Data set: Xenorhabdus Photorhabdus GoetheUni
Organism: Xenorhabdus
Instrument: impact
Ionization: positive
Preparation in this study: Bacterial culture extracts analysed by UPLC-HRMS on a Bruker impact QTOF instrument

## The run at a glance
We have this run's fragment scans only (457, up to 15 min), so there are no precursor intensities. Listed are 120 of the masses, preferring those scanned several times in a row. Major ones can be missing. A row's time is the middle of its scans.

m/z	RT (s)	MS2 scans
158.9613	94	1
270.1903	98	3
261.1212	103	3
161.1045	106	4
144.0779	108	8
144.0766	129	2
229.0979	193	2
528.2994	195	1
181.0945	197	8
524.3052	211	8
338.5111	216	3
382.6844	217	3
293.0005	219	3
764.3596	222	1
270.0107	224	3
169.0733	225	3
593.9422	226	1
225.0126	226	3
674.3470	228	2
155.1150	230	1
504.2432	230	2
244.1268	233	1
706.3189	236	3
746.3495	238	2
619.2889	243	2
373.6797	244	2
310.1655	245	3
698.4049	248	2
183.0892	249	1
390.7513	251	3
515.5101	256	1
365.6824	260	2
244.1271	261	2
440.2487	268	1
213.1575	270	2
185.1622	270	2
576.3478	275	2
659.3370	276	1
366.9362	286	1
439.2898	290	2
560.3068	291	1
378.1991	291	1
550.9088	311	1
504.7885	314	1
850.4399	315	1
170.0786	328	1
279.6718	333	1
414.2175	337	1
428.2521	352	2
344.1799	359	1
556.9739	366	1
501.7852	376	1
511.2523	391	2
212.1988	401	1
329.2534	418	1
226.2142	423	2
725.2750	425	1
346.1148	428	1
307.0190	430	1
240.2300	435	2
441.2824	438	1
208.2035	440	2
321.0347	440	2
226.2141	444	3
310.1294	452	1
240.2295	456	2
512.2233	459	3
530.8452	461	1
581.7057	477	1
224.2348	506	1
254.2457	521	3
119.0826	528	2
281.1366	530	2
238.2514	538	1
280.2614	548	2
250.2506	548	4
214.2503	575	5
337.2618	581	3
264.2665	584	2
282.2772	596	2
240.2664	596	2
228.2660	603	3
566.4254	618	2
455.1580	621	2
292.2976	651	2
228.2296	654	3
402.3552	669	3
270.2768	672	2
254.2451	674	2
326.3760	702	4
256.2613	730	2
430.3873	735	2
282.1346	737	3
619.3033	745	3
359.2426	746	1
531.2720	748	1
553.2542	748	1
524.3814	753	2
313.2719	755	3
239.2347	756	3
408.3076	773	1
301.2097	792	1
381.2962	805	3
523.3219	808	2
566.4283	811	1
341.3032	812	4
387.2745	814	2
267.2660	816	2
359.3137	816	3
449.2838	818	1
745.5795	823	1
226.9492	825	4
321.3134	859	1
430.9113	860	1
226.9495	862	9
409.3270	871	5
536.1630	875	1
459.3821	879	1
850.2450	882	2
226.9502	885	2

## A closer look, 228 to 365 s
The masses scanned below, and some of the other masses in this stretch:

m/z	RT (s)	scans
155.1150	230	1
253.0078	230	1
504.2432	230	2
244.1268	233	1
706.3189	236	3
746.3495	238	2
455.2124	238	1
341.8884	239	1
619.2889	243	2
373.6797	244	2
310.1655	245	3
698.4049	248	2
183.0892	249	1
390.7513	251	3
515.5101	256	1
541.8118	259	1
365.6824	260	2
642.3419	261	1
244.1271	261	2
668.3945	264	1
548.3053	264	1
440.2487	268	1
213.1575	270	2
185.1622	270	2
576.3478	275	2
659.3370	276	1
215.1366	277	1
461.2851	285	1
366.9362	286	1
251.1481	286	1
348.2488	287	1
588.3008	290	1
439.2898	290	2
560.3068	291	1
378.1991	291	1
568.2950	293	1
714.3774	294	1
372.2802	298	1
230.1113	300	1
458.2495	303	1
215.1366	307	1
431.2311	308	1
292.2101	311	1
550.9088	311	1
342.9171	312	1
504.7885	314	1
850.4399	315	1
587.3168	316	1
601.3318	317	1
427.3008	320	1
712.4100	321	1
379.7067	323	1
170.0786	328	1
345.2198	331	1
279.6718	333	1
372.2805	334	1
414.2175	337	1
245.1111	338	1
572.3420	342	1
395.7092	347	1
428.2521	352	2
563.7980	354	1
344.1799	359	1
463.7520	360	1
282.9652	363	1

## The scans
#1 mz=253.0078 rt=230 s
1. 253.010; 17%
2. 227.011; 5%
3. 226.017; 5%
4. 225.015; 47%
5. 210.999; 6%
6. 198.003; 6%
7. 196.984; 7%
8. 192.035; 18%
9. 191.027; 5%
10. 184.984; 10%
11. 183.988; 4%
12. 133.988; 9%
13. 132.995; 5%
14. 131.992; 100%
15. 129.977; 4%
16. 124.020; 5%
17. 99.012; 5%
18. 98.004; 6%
Formula candidates: C10H9N2O2S2+, score 0.41. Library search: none.

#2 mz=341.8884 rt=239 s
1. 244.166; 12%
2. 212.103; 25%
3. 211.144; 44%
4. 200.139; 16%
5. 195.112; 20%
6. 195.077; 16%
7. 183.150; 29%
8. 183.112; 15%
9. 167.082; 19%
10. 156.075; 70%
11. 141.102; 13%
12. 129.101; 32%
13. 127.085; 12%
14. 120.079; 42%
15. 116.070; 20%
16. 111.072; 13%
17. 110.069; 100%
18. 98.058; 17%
Fragments with one fitting formula: 116.070 C5H10NO2+. Formula: undetermined. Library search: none.

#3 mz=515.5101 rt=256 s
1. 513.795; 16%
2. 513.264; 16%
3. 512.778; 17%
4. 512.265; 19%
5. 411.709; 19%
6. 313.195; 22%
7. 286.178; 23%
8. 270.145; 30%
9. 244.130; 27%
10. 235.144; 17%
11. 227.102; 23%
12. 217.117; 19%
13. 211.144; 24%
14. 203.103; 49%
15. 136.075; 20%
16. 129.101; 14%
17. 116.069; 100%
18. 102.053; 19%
Fragments with one fitting formula: 116.069 C5H10NO2+, 102.053 C4H8NO2+. Formula candidates: C31H67N2O3+, score 0.37. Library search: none.

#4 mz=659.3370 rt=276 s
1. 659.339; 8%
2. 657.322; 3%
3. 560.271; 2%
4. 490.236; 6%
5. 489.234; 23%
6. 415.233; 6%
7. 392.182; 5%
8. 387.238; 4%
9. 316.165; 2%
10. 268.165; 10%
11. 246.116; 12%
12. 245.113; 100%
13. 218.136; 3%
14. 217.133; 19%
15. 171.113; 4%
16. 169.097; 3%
[M+H]+ of C32H46N6O9; probably CC(NC(=O)C(N)C(C)C)C(=O)N1CCCC1C(=O)NC(Cc1ccccc1)C(=O)N1CCCC1C(=O)NC(CCC(=O)O)C(=O)O or a near isomer. Class: Carboxylic acids and derivatives.

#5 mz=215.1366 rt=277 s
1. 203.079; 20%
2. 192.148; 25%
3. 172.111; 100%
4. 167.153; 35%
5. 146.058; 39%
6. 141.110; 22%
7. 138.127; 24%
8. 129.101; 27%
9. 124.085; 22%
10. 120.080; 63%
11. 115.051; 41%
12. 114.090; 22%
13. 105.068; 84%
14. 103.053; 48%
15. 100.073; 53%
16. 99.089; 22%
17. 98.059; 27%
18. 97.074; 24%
Best ion formula, uncertain: C10H19N2O3+. Possibly formed in the source.

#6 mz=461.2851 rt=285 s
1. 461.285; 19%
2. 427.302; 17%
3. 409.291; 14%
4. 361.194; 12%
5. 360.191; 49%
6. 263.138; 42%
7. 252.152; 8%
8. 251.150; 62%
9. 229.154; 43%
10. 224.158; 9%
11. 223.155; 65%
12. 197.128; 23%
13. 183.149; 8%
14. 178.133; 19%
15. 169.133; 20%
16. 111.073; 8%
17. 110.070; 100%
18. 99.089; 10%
Fragment formulas: 263.138 C14H19N2O3+, 197.128 C10H17N2O2+, 183.149 C10H19N2O+, 169.133 C9H17N2O+, 110.070 C5H8N3+, 99.089 C5H11N2+. Best ion formula, uncertain: C23H37N6O4+.

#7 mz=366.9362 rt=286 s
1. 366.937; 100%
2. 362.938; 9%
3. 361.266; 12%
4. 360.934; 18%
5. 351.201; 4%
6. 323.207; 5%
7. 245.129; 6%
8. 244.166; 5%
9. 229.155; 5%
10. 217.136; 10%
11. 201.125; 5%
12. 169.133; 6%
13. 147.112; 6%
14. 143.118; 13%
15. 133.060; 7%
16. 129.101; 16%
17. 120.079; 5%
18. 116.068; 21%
Fragments with one fitting formula: 116.068 C5H10NO2+. Formula: undetermined. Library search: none.

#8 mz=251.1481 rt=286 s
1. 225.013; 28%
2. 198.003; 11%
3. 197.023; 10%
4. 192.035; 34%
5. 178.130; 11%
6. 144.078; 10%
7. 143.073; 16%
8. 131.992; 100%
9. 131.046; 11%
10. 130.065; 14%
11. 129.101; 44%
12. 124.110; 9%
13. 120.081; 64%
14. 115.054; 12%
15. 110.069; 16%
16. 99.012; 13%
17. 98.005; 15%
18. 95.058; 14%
Formula: undetermined. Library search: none.

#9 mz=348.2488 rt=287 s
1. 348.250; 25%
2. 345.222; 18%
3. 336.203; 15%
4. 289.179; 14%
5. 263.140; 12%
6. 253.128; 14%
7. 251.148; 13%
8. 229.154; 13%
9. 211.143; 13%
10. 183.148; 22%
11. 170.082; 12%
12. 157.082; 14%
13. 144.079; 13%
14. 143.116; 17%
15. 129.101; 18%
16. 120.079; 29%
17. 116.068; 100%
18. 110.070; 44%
Fragments with one fitting formula: 116.068 C5H10NO2+. Formula: undetermined. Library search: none.

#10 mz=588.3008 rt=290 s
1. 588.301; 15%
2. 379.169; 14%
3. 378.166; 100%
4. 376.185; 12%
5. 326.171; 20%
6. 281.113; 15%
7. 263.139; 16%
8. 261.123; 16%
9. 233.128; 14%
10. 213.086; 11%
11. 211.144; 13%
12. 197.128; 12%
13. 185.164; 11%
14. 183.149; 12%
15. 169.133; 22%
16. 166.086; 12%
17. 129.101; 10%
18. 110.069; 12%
Ion C29H42N5O8+, likely [M+H]+ of C29H41N5O8; structure open. A better scan would help confirm this.

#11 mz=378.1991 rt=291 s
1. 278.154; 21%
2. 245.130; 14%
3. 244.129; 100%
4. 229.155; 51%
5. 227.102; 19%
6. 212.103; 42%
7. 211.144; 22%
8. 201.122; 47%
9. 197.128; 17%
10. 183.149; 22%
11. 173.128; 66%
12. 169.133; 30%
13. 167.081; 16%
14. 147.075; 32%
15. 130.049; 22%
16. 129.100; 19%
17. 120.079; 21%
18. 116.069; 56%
Fragments with one fitting formula: 116.069 C5H10NO2+. Formula candidates: C19H28N3O5+, score 0.10. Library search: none.

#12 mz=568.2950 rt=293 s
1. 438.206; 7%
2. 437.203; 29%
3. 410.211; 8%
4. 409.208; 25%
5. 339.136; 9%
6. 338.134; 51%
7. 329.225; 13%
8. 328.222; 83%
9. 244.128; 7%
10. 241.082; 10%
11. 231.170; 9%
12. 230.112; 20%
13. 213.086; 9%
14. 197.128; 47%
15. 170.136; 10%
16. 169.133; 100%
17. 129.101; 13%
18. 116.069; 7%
Ion C26H42N5O9+, likely [M+H]+ of C26H41N5O9; structure open. Class: Polypeptides.

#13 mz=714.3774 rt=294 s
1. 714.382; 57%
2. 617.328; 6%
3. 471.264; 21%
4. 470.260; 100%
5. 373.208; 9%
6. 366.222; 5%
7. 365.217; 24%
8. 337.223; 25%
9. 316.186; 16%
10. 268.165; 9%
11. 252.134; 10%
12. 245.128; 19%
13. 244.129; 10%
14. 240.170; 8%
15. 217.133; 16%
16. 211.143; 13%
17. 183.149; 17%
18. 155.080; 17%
Formula: undetermined. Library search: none.

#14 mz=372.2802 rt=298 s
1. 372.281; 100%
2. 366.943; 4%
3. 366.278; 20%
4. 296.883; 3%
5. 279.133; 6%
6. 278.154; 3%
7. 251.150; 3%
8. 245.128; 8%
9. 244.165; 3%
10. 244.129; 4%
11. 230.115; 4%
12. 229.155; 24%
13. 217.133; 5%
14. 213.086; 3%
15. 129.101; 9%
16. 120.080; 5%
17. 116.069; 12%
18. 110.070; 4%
Fragments with one fitting formula: 116.069 C5H10NO2+. Formula: undetermined. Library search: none.

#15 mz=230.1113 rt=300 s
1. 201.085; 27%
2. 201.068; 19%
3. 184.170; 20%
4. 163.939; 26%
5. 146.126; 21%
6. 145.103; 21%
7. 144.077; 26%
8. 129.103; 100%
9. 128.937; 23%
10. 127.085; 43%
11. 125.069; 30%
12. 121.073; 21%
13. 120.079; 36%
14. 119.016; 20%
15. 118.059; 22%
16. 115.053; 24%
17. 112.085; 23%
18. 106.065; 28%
Fragments with one fitting formula: 129.103 C6H13N2O+. Formula candidates: C9H16N3O4+, score 0.11. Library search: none.

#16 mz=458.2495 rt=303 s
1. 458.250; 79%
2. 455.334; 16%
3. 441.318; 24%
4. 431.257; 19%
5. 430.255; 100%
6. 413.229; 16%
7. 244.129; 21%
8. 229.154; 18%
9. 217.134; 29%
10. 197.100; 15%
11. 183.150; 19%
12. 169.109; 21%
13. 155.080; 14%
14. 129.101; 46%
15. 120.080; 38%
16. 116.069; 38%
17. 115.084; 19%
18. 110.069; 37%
Mass differences fit CO to 430.255, CH3NO to 413.229. Best ion formula, uncertain: C22H32N7O4+. A better scan would help confirm this.

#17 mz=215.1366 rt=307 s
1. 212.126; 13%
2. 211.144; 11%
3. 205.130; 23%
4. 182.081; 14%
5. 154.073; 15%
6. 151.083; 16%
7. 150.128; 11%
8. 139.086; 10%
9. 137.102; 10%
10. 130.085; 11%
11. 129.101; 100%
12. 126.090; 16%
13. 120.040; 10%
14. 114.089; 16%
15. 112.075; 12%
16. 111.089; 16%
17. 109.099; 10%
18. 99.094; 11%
Formula candidates: C10H19N2O3+, score 0.08. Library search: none.

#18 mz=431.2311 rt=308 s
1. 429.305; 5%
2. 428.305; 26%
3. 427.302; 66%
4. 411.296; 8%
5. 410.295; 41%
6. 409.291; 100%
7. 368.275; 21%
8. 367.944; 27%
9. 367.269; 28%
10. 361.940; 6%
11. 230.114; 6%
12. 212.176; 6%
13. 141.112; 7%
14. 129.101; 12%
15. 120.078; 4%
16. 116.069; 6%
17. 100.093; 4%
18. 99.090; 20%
Fragments with one fitting formula: 116.069 C5H10NO2+, 99.090 C5H11N2+. Formula: undetermined. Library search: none.

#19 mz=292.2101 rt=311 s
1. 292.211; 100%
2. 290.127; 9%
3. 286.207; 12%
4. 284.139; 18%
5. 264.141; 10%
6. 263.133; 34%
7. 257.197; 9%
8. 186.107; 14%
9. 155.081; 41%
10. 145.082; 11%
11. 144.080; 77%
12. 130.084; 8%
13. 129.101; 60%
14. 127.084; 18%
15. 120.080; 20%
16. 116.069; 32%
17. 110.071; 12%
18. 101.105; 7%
Fragments with one fitting formula: 116.069 C5H10NO2+, 101.105 C5H13N2+. Formula: undetermined. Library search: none.

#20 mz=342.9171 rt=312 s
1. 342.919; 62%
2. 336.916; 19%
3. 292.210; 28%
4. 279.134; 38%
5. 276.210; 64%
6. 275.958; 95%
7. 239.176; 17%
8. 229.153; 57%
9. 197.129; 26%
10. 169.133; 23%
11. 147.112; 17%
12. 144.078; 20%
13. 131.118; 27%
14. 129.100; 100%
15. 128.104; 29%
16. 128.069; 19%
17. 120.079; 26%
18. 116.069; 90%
Fragments with one fitting formula: 116.069 C5H10NO2+. Formula: undetermined. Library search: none.

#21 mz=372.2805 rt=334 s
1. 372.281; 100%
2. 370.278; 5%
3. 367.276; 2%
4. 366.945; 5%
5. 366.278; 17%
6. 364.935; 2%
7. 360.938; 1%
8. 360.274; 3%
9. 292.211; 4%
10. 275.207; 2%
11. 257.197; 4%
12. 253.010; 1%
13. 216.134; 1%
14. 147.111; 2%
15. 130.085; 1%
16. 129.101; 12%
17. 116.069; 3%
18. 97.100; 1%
Fragments with one fitting formula: 116.069 C5H10NO2+, 97.100 C7H13+. Formula: undetermined. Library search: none.

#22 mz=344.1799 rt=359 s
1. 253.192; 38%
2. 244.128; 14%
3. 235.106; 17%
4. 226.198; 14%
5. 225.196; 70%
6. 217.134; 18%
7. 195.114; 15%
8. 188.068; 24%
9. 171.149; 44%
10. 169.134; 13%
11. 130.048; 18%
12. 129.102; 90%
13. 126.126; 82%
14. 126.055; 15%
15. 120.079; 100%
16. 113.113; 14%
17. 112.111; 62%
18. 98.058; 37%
Fragments with one fitting formula: 169.134 C9H17N2O+, 126.126 C8H16N+, 112.111 C7H14N+. Formula candidates: C15H26N3O6+, score 0.16. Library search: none.

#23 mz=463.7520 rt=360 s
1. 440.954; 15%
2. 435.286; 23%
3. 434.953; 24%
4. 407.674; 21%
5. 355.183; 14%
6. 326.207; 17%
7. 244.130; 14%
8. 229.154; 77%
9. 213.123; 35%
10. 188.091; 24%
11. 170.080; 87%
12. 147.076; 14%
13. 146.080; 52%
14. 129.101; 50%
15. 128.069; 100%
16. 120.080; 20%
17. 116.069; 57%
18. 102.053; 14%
Fragments with one fitting formula: 146.080 C6H12NO3+, 116.069 C5H10NO2+, 102.053 C4H8NO2+. Formula: undetermined. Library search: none.

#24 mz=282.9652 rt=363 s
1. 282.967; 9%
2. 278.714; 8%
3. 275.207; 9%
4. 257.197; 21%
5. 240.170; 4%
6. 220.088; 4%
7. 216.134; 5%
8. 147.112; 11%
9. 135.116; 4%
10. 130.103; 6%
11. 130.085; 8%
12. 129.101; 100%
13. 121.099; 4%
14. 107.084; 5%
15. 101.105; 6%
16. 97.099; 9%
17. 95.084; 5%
Formula: undetermined. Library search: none.

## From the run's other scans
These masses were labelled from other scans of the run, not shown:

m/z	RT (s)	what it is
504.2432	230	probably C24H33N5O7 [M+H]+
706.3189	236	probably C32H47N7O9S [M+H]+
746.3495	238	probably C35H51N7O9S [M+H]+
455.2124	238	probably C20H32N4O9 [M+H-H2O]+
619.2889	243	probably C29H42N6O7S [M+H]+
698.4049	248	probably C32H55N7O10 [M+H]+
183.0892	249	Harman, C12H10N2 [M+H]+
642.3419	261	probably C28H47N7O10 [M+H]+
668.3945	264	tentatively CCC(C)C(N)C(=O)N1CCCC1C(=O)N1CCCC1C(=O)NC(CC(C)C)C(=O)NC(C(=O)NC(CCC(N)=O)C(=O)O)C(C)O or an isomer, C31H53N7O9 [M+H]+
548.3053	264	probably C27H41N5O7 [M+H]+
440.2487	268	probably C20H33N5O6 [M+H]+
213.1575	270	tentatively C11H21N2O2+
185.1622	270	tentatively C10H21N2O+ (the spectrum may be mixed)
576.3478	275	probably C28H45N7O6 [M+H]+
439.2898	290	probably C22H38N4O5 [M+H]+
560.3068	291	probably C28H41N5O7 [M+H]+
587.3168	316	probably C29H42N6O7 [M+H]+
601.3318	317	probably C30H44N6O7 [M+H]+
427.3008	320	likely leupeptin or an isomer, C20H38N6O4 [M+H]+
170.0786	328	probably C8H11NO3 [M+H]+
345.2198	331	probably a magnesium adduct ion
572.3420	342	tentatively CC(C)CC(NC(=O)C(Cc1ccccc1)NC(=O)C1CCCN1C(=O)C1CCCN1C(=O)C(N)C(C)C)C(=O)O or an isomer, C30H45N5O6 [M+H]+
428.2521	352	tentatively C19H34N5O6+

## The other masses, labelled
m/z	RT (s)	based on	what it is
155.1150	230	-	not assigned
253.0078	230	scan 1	not assigned
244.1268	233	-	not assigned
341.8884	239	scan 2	not assigned
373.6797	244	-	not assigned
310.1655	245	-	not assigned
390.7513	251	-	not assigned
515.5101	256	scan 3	not assigned
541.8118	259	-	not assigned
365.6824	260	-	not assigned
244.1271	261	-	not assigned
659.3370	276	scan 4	likely CC(NC(=O)C(N)C(C)C)C(=O)N1CCCC1C(=O)NC(Cc1ccccc1)C(=O)N1CCCC1C(=O)NC(CCC(=O)O)C(=O)O or an isomer, C32H46N6O9 [M+H]+
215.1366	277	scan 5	tentatively C10H19N2O3+
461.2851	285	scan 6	tentatively C23H37N6O4+
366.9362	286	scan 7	not assigned
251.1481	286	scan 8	not assigned
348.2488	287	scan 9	not assigned
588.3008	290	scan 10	probably C29H41N5O8 [M+H]+
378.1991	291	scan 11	not assigned
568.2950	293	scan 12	probably C26H41N5O9 [M+H]+
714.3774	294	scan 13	not assigned
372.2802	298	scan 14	not assigned
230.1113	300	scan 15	not assigned
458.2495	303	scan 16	tentatively C22H32N7O4+
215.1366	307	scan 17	not assigned
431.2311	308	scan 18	not assigned
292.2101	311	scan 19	not assigned
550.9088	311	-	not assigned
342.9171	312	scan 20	not assigned
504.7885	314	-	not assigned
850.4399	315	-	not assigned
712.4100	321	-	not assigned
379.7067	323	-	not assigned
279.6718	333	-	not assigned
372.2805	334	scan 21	not assigned
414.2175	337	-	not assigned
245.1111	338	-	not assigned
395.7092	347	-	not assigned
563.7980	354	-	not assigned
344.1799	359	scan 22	not assigned
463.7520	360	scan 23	not assigned
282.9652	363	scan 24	not assigned